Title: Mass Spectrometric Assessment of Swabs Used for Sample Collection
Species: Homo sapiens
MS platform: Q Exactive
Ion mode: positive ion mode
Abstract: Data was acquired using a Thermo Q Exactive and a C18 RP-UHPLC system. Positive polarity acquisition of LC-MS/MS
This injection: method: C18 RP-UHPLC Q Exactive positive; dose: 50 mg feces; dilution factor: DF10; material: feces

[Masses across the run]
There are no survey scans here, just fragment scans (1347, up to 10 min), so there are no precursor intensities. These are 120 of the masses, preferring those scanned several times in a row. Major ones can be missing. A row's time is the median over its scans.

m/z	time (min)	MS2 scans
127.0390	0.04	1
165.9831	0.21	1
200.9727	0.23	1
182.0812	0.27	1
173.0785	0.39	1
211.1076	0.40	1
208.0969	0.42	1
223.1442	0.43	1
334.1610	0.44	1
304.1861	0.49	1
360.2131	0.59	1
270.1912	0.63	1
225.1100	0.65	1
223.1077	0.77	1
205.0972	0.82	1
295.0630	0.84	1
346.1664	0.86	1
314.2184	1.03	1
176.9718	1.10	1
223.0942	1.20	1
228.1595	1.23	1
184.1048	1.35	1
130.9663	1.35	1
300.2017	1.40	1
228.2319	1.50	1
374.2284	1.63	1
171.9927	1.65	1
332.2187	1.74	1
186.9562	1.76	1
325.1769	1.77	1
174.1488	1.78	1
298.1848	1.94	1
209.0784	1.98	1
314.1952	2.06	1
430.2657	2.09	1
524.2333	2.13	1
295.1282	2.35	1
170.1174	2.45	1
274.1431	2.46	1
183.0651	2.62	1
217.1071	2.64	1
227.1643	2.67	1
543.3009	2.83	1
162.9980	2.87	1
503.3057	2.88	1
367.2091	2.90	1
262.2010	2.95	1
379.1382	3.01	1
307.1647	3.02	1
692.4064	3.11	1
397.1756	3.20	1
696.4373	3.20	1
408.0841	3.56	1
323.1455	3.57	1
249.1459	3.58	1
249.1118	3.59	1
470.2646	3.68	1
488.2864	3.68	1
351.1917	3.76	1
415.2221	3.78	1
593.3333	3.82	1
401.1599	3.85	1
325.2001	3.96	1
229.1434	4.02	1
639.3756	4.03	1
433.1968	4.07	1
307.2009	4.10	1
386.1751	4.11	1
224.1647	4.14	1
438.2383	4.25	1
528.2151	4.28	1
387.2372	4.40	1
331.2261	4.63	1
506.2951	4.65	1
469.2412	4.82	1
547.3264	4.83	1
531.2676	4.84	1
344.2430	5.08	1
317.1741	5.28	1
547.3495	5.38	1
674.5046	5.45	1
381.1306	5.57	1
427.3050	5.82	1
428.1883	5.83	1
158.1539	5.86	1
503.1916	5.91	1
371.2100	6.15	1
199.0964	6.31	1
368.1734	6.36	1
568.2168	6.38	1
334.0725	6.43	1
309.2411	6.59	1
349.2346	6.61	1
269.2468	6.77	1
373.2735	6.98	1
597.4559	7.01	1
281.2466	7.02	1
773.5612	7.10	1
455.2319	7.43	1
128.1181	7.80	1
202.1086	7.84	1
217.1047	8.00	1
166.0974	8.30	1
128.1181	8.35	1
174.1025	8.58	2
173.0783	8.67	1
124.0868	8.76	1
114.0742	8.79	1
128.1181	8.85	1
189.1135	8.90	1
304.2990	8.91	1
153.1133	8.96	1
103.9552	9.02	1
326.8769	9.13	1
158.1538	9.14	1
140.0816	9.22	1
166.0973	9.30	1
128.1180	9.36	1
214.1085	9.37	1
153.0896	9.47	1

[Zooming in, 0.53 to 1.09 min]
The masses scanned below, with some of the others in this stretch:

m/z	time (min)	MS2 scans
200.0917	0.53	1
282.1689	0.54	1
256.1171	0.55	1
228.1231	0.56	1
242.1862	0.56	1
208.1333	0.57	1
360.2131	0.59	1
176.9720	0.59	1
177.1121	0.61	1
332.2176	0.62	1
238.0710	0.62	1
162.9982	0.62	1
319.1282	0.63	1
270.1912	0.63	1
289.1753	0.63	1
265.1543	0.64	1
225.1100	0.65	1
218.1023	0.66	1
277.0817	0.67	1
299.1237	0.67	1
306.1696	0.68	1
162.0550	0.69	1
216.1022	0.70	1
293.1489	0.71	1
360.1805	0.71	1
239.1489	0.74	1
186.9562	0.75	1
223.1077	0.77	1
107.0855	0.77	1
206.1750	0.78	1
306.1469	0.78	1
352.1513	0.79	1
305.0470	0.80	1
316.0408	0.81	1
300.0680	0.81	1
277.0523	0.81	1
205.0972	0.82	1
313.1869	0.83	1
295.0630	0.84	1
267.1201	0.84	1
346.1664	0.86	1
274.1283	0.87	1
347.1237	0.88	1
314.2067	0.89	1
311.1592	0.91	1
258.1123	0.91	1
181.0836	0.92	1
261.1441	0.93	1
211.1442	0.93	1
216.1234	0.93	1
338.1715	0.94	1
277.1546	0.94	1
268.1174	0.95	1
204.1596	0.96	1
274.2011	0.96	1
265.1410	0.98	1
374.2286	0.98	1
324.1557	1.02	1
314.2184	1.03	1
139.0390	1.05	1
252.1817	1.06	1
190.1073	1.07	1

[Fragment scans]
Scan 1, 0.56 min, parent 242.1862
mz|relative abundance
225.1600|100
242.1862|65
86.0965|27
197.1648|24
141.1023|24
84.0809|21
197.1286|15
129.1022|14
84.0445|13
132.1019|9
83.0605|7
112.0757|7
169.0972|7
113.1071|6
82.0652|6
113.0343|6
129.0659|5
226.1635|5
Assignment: Likely formula C12H23N3O2 ([M+H]+, ion C12H24N3O2+).
Ranked candidates for C12H23N3O2 [M+H]+:
- 3-(4-aminobutyl)-6-(2-methylpropyl)piperazine-2,5-dione, CC(C)CC1NC(=O)C(CCCCN)NC1=O 0.40
- 3-(4-aminobutyl)-6-[(2S)-butan-2-yl]piperazine-2,5-dione, CCC(C)C1NC(=O)C(CCCCN)NC1=O (in silico) 0.10
- none of these 0.50
Assigned peaks:
- 82.0652: C5H8N+
- 83.0605: C4H7N2+
- 84.0445: C4H6NO+
- 84.0809: C5H10N+
- 86.0965: C5H12N+
- 112.0757: C6H10NO+
- 113.0343: C4H5N2O2+
- 113.1071: C6H13N2+
- 129.0659: C5H9N2O2+
- 129.1022: C6H13N2O+
- 132.1019: C6H14NO2+
- 141.1023: C7H13N2O+
- 169.0972: C8H13N2O2+ (C4H11N lost)
- 197.1286: C10H17N2O2+ (C2H7N lost)
- 197.1648: C11H21N2O+ (CH3NO lost)
- 225.1600: C12H21N2O2+ (NH3 lost)
- 242.1862: C12H24N3O2+ precursor

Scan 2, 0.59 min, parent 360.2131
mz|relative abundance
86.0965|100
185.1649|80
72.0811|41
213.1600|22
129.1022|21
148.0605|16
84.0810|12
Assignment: Likely formula C16H29N3O6 ([M+H]+, ion C16H30N3O6+). Likely class: Polypeptides.
Ranked candidates for C16H29N3O6 [M+H]+:
- Ile-Val-Glu, CCC(C)C(N)C(=O)NC(C(=O)NC(CCC(=O)O)C(=O)O)C(C)C 0.48
- Leu-Val-Glu, CC(C)CC(N)C(=O)NC(C(=O)NC(CCC(=O)O)C(=O)O)C(C)C 0.06
- Val-Ile-Glu, CCC(C)C(NC(=O)C(N)C(C)C)C(=O)NC(CCC(=O)O)C(=O)O 0.04
- none of these 0.42
Assigned peaks:
- 72.0811: C4H10N+
- 84.0810: C5H10N+
- 86.0965: C5H12N+
- 129.1022: C6H13N2O+
- 148.0605: C5H10NO4+
- 185.1649: C10H21N2O+
- 213.1600: C11H21N2O2+

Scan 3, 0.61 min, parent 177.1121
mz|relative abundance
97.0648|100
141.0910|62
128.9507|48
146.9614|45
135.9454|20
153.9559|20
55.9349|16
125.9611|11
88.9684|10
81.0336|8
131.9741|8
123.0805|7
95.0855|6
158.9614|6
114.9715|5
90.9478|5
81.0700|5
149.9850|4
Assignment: Likely formula C8H16O4 ([M+H]+, ion C8H17O4+).
Ranked candidates for C8H16O4 [M+H]+:
- CC(O)C1(O)CCC(O)OC1C (in silico) 0.06
- 2,4,6-trimethyloxane-3,4,5-triol, CC1OC(C)C(O)C(C)(O)C1O 0.05
- 2,3,5,6-tetramethyl-1,4-dioxane-2,5-diol, CC1OC(C)(O)C(C)OC1(C)O 0.05
- none of these 0.84
Assigned peaks:
- 81.0336: C5H5O+
- 81.0700: C6H9+
- 95.0855: C7H11+
- 97.0648: C6H9O+
- 123.0805: C8H11O+ (3 H2O lost)
- 141.0910: C8H13O2+ (2 H2O lost)

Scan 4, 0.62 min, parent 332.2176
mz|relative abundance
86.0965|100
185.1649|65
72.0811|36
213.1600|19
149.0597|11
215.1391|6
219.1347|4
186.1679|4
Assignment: Likely formula C15H29N3O5 ([M+H]+, ion C15H30N3O5+).
Assigned peaks:
- 72.0811: C4H10N+
- 86.0965: C5H12N+
- 149.0597: C9H9O2+
- 185.1649: C10H21N2O+
- 213.1600: C11H21N2O2+
- 215.1391: C10H19N2O3+
- 219.1347: C9H19N2O4+

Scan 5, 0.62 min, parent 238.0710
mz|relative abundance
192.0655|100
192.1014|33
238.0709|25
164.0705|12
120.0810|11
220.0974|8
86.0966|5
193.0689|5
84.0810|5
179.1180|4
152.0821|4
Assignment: Likely formula C11H11NO5 ([M+H]+, ion C11H12NO5+).
Assigned peaks:
- 120.0810: C8H10N+
- 164.0705: C9H10NO2+ (C2H2O3 lost)
- 192.0655: C10H10NO3+ (CH2O2 lost)
- 238.0709: C11H12NO5+ precursor

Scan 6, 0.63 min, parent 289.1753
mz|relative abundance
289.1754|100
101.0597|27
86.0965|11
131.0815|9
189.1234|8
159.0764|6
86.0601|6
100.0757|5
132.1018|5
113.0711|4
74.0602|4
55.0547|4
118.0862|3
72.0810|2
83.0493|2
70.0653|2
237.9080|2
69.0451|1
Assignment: Composition C13H25N2O5+; not identified further. Likely class: Carboxylic acids and derivatives.
Assigned peaks:
- 55.0547: C4H7+
- 69.0451: C3H5N2+
- 70.0653: C4H8N+
- 72.0810: C4H10N+
- 74.0602: C3H8NO+
- 83.0493: C5H7O+
- 86.0601: C4H8NO+
- 86.0965: C5H12N+
- 100.0757: C5H10NO+
- 101.0597: C5H9O2+
- 113.0711: C5H9N2O+
- 118.0862: C5H12NO2+
- 131.0815: C5H11N2O2+
- 132.1018: C6H14NO2+
- 159.0764: C6H11N2O3+
- 189.1234: C8H17N2O3+
- 289.1754: C13H25N2O5+ precursor

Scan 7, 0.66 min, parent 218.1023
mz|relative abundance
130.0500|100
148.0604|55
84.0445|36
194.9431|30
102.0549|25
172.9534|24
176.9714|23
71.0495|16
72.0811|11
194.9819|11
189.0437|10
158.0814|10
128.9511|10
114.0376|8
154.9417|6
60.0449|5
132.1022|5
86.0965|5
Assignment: Likely formula C9H15NO5 ([M+H]+, ion C9H16NO5+). Likely class: Carboxylic acids and derivatives.
Assigned peaks:
- 60.0449: C2H6NO+
- 71.0495: C4H7O+
- 72.0811: C4H10N+
- 84.0445: C4H6NO+
- 86.0965: C5H12N+
- 102.0549: C4H8NO2+
- 130.0500: C5H8NO3+ (C4H8O2 lost)
- 132.1022: C6H14NO2+ (C3H2O3 lost)
- 148.0604: C5H10NO4+ (C4H6O lost)
- 158.0814: C7H12NO3+ (C2H4O2 lost)

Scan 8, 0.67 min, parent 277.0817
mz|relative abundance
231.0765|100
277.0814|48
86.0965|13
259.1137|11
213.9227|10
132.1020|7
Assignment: Tentative composition C13H13N2O5+.
Assigned peaks:
- 231.0765: C12H11N2O3+ (CH2O2 lost)
- 277.0814: C13H13N2O5+ precursor

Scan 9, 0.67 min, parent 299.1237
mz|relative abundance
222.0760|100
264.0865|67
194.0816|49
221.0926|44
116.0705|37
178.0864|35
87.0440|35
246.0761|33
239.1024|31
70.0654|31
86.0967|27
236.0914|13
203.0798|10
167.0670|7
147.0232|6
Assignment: Composition C13H19N2O6+; not identified further.
Assigned peaks:
- 70.0654: C4H8N+
- 86.0967: C5H12N+
- 87.0440: C4H7O2+
- 116.0705: C5H10NO2+
- 167.0670: C4H11N2O5+
- 178.0864: C10H12NO2+
- 194.0816: C10H12NO3+
- 221.0926: C11H13N2O3+ (C2H6O3 lost)
- 222.0760: C11H12NO4+ (C2H7NO2 lost)
- 236.0914: C12H14NO4+ (CH5NO2 lost)
- 239.1024: C11H15N2O4+ (C2H4O2 lost)
- 246.0761: C13H12NO4+ (2 H2O + NH3 lost)
- 264.0865: C13H14NO5+ (H2O + NH3 lost)

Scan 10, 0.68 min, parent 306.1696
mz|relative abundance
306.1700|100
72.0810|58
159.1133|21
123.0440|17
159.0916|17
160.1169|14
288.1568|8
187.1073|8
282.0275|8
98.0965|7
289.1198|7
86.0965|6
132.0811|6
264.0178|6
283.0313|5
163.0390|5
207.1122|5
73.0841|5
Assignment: Tentative composition C17H24NO4+.
Assigned peaks:
- 72.0810: C4H10N+
- 86.0965: C5H12N+
- 98.0965: C6H12N+
- 123.0440: C7H7O2+
- 132.0811: C9H10N+
- 163.0390: C9H7O3+
- 306.1700: C17H24NO4+ precursor

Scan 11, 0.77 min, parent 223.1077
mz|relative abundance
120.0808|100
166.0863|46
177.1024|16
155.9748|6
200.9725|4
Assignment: [M+H]+ of Glycyl-L-phenylalanine (C11H14N2O3); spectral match. NCC(=O)NC(Cc1ccccc1)C(=O)O. Class: Carboxylic acids and derivatives.
Assigned peaks:
- 120.0808: C8H10N+ phenylalanine immonium
- 166.0863: C9H12NO2+ from *NC(Cc1ccccc1)C(=O)O
- 177.1024: C10H13N2O+ (CH2O2 lost)

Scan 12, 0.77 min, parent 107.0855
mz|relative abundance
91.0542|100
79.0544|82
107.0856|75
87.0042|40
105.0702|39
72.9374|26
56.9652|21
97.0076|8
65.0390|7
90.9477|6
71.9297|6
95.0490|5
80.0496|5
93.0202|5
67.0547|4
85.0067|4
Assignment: Composition C8H11+; not identified further.
Assigned peaks:
- 65.0390: C5H5+ (C3H6 lost)
- 67.0547: C5H7+ (C3H4 lost)
- 79.0544: C6H7+ (C2H4 lost)
- 91.0542: C7H7+ (CH4 lost)
- 107.0856: C8H11+ precursor

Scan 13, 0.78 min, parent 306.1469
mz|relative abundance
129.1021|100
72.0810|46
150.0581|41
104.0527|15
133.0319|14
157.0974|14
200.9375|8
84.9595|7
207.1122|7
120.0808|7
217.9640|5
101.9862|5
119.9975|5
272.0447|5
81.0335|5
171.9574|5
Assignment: Likely formula C12H23N3O4S ([M+H]+, ion C12H24N3O4S+). Likely class: Carboxylic acids and derivatives.
Ranked candidates for C12H23N3O4S [M+H]+:
- Val-Gly-Met, CSCCC(NC(=O)CNC(=O)C(N)C(C)C)C(=O)O 0.23
- Gly-Val-Met, CSCCC(NC(=O)C(NC(=O)CN)C(C)C)C(=O)O 0.10
- none of these 0.67
Assigned peaks:
- 72.0810: C4H10N+
- 81.0335: C5H5O+
- 104.0527: C4H10NS+
- 120.0808: C8H10N+
- 129.1021: C6H13N2O+
- 133.0319: C5H9O2S+
- 150.0581: C5H12NO2S+
- 157.0974: C7H13N2O2+
- 207.1122: C11H15N2O2+

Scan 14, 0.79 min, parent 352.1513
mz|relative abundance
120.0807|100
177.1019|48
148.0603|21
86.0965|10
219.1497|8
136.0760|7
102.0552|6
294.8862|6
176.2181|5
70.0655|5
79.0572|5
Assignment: Likely Phe-Gly-Glu, NC(Cc1ccccc1)C(=O)NCC(=O)NC(CCC(=O)O)C(=O)O or a close isomer (C16H21N3O6, [M+H]+). Likely class: Polypeptides.
Assigned peaks:
- 70.0655: C4H8N+
- 86.0965: C5H12N+
- 102.0552: C4H8NO2+
- 120.0807: C8H10N+
- 136.0760: C8H10NO+
- 148.0603: C5H10NO4+
- 177.1019: C10H13N2O+
- 219.1497: C13H19N2O+

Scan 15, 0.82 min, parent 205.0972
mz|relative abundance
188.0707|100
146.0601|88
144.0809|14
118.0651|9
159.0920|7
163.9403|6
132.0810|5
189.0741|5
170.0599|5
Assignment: Tryptophan, C11H12N2O2, [M+H]+, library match (level 2). SMILES NC(Cc1c[nH]c2ccccc12)C(=O)O Alternative with the same formula: O=C(O)CNCc1c[nH]c2ccccc12. Belongs to Indoles and derivatives.
Assigned peaks:
- 118.0651: C8H8N+ (C3H5NO2 lost)
- 132.0810: C9H10N+ (C2H3NO2 lost)
- 144.0809: C10H10N+ (CH3NO2 lost)
- 146.0601: C9H8NO+ (C2H5NO lost)
- 159.0920: C10H11N2+ (CH2O2 lost)
- 170.0599: C11H8NO+ (H2O + NH3 lost)
- 188.0707: C11H10NO2+ (NH3 lost)

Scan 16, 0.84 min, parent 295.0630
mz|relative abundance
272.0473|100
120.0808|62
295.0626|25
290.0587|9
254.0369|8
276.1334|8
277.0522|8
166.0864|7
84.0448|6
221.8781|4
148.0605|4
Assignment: By mass alone: 84.0448 C4H6NO+. No confident formula. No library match.

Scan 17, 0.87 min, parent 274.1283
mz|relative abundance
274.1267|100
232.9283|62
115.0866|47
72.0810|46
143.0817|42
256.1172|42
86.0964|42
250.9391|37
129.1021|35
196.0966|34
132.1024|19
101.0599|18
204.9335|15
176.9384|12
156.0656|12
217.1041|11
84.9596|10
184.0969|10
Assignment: Losses from the precursor: H2O to 256.1172. By mass alone: 132.1024 C6H14NO2+, 115.0866 C5H11N2O+, 101.0599 C5H9O2+, 86.0964 C5H12N+, 72.0810 C4H10N+. Often a marker: 86.0964 (leucine or isoleucine immonium); isomers are possible. No confident formula. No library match.

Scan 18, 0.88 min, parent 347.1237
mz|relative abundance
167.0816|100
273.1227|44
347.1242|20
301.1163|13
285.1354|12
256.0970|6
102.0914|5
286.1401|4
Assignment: Likely formula C17H18N2O6 ([M+H]+, ion C17H19N2O6+).
Assigned peaks:
- 102.0914: C5H12NO+
- 167.0816: C8H11N2O2+
- 256.0970: C15H14NO3+ (C2H5NO3 lost)
- 273.1227: C15H17N2O3+ (C2H2O3 lost)
- 347.1242: C17H19N2O6+ precursor

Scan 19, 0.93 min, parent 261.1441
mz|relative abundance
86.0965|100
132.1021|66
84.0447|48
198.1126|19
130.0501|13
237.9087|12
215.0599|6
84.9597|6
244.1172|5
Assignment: C11H20N2O5, seen as [M+H]+. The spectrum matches gamma-Glutamylleucine, CC(C)CC(NC(=O)CCC(N)C(=O)O)C(=O)O (MSI level 2). A positional isomer or stereoisomer could give the same spectrum. Compound class: Carboxylic acids and derivatives.
Assigned peaks:
- 84.0447: C4H6NO+
- 86.0965: C5H12N+
- 130.0501: C5H8NO3+
- 132.1021: C6H14NO2+
- 198.1126: C10H16NO3+ (CH5NO2 lost)
- 244.1172: C11H18NO5+ (NH3 lost)

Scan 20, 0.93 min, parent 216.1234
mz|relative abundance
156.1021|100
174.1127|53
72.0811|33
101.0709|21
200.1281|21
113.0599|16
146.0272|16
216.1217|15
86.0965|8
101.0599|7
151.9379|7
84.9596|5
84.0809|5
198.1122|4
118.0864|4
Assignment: Likely formula C10H17NO4 ([M+H]+, ion C10H18NO4+).
Assigned peaks:
- 72.0811: C4H10N+
- 84.0809: C5H10N+
- 86.0965: C5H12N+
- 101.0599: C5H9O2+
- 113.0599: C6H9O2+
- 118.0864: C5H12NO2+ (C5H6O2 lost)
- 156.1021: C8H14NO2+ (C2H4O2 lost)
- 174.1127: C8H16NO3+ (C2H2O lost)
- 198.1122: C10H16NO3+ (H2O lost)
- 216.1217: C10H18NO4+ precursor

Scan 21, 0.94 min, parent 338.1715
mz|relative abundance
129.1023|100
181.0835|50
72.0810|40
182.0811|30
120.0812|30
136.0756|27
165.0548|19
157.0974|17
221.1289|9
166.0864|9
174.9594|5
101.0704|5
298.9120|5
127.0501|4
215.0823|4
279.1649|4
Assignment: Likely formula C16H23N3O5 ([M+H]+, ion C16H24N3O5+).
Ranked candidates for C16H23N3O5 [M+H]+:
- Gly-Val-Tyr, CC(C)C(NC(=O)CN)C(=O)NC(Cc1ccc(O)cc1)C(=O)O 0.19
- Val-Gly-Tyr, CC(C)C(N)C(=O)NCC(=O)NC(Cc1ccc(O)cc1)C(=O)O 0.04
- none of these 0.77
Assigned peaks:
- 72.0810: C4H10N+
- 101.0704: C4H9N2O+
- 120.0812: C8H10N+
- 127.0501: C5H7N2O2+
- 129.1023: C6H13N2O+
- 136.0756: C8H10NO+
- 157.0974: C7H13N2O2+
- 165.0548: C9H9O3+
- 166.0864: C9H12NO2+
- 182.0811: C9H12NO3+
- 221.1289: C12H17N2O2+

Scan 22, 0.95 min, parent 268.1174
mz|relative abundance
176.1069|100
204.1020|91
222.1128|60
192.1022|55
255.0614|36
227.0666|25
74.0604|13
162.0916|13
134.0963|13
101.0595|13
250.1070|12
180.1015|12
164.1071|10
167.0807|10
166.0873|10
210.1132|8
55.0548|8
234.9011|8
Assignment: Composition C13H18NO5+; not identified further.
Assigned peaks:
- 55.0548: C4H7+
- 74.0604: C3H8NO+
- 101.0595: C5H9O2+
- 134.0963: C9H12N+
- 162.0916: C10H12NO+
- 164.1071: C10H14NO+
- 176.1069: C11H14NO+ (C2H4O4 lost)
- 180.1015: C10H14NO2+ (C3H4O3 lost)
- 192.1022: C11H14NO2+ (C2H4O3 lost)
- 204.1020: C12H14NO2+ (CH2O2 + H2O lost)
- 210.1132: C11H16NO3+ (C2H2O2 lost)
- 222.1128: C12H16NO3+ (CH2O2 lost)
- 250.1070: C13H16NO4+ (H2O lost)

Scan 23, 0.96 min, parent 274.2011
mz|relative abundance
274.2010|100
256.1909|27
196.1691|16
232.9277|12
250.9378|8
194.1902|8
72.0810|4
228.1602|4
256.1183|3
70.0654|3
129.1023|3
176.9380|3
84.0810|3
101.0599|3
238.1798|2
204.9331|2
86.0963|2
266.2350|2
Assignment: Likely formula C14H27NO4 ([M+H]+, ion C14H28NO4+).
Ranked candidates for C14H27NO4 [M+H]+:
- CC1NC(CCCCCC(O)CC(=O)O)CCC1O (in silico) 0.15
- CCCC(O)CC1CCCC(CC(O)CC(=O)O)N1 (in silico) 0.04
- none of these 0.81
Assigned peaks:
- 70.0654: C4H8N+
- 72.0810: C4H10N+
- 84.0810: C5H10N+
- 86.0963: C5H12N+
- 101.0599: C5H9O2+
- 194.1902: C13H24N+ (CH4O4 lost)
- 196.1691: C12H22NO+ (C2H6O3 lost)
- 228.1602: C12H22NO3+ (C2H6O lost)
- 238.1798: C14H24NO2+ (2 H2O lost)
- 256.1909: C14H26NO3+ (H2O lost)
- 274.2010: C14H28NO4+ precursor

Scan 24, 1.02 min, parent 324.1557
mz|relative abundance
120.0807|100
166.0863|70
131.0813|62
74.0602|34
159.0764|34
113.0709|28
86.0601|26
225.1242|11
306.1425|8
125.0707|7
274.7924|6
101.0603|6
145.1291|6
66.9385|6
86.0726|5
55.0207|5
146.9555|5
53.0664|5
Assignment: [M+H]+ of C15H21N3O5; a weak lead is Gly-Thr-Phe, CC(O)C(NC(=O)CN)C(=O)NC(Cc1ccccc1)C(=O)O or something close to it.
Assigned peaks:
- 74.0602: C3H8NO+
- 86.0601: C4H8NO+
- 101.0603: C5H9O2+
- 113.0709: C5H9N2O+
- 120.0807: C8H10N+
- 125.0707: C6H9N2O+
- 131.0813: C5H11N2O2+
- 159.0764: C6H11N2O3+
- 166.0863: C9H12NO2+
- 225.1242: C11H17N2O3+ (C4H5NO2 lost)

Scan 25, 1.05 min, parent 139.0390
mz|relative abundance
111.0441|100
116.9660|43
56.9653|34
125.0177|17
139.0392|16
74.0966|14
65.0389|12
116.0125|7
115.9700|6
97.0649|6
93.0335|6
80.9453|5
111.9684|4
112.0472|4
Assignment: Likely formula C7H6O3 ([M+H]+, ion C7H7O3+).
Ranked candidates for C7H6O3 [M+H]+:
- 3,4-Dihydroxybenzaldehyde, O=Cc1ccc(O)c(O)c1 0.18
- 3,5-Dihydroxybenzaldehyde, O=Cc1cc(O)cc(O)c1 0.07
- 2,3-Dihydroxybenzaldehyde, O=Cc1cccc(O)c1O 0.05
- 2,5-Dihydroxybenzaldehyde, O=Cc1cc(O)ccc1O 0.03
- none of these 0.67
Assigned peaks:
- 65.0389: C5H5+ (C2H2O3 lost)
- 93.0335: C6H5O+ (CH2O2 lost)
- 111.0441: C6H7O2+ (CO lost)
- 139.0392: C7H7O3+ precursor

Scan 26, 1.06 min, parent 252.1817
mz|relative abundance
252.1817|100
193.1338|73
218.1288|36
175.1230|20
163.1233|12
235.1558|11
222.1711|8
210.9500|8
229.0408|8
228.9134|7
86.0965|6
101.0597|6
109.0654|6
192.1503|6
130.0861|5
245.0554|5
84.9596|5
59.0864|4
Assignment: Tentative composition C12H22N5O+.
Ranked candidates for C12H21N5O [M+H]+:
- Arglecin, CC(C)Cc1ncc(CCCNC(=N)N)[nH]c1=O 0.26
- CC(C)C1C(=O)C(CCCNC(=N)N)=NC=C1N 0.13
- none of these 0.61
Assigned peaks:
- 59.0864: C4H11+
- 86.0965: C5H12N+
- 109.0654: C7H9O+
- 163.1233: C10H15N2+ (C2H7N3O lost)
- 175.1230: C11H15N2+ (CH7N3O lost)
- 192.1503: C11H18N3+ (CH4N2O lost)
- 193.1338: C11H17N2O+ (CH5N3 lost)
- 222.1711: C11H20N5+ (CH2O lost)
- 235.1558: C12H19N4O+ (NH3 lost)
- 252.1817: C12H22N5O+ precursor

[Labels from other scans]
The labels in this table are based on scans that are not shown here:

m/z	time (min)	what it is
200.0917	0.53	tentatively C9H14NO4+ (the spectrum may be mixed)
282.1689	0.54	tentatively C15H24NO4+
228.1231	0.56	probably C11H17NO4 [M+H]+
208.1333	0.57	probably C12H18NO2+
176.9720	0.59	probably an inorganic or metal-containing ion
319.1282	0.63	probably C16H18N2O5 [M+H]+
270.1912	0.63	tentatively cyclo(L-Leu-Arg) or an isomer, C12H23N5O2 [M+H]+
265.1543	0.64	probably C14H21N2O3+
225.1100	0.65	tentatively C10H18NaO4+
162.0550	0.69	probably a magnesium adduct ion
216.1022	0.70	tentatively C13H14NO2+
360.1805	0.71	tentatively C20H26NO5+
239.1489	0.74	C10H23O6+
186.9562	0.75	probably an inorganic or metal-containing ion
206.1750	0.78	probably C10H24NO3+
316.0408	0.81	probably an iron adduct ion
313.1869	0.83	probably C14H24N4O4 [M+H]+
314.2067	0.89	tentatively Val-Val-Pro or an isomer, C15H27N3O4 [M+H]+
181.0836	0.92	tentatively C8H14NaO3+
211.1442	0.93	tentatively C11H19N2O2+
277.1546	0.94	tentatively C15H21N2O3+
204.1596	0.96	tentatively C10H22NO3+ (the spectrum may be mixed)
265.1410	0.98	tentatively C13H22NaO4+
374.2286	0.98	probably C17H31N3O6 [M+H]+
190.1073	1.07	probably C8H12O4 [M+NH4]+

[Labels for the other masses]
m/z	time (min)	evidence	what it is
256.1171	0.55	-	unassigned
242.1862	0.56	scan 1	probably C12H23N3O2 [M+H]+
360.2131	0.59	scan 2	probably C16H29N3O6 [M+H]+
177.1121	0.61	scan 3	probably C8H16O4 [M+H]+
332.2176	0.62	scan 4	probably C15H29N3O5 [M+H]+
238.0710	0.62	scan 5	probably C11H11NO5 [M+H]+
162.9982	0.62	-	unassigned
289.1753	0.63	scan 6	C13H25N2O5+
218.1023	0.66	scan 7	probably C9H15NO5 [M+H]+
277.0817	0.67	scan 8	tentatively C13H13N2O5+
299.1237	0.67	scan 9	C13H19N2O6+
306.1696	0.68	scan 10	tentatively C17H24NO4+
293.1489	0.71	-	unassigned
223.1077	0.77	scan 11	putatively Glycyl-L-phenylalanine, C11H14N2O3 [M+H]+
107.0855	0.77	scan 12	C8H11+
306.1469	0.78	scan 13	probably C12H23N3O4S [M+H]+
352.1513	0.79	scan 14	likely Phe-Gly-Glu or an isomer, C16H21N3O6 [M+H]+
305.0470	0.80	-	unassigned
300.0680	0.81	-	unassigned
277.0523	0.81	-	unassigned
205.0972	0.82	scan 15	putatively Tryptophan or an isomer, C11H12N2O2 [M+H]+
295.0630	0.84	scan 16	unassigned
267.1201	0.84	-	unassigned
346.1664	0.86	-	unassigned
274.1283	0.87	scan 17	unassigned
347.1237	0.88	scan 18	probably C17H18N2O6 [M+H]+
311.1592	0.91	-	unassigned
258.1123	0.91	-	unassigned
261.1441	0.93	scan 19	putatively gamma-Glutamylleucine or an isomer, C11H20N2O5 [M+H]+
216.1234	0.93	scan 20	probably C10H17NO4 [M+H]+
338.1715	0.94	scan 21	probably C16H23N3O5 [M+H]+
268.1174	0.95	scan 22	C13H18NO5+
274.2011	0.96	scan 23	probably C14H27NO4 [M+H]+
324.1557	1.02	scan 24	tentatively Gly-Thr-Phe or an isomer, C15H21N3O5 [M+H]+
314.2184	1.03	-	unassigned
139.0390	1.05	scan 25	probably C7H6O3 [M+H]+
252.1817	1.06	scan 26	tentatively C12H22N5O+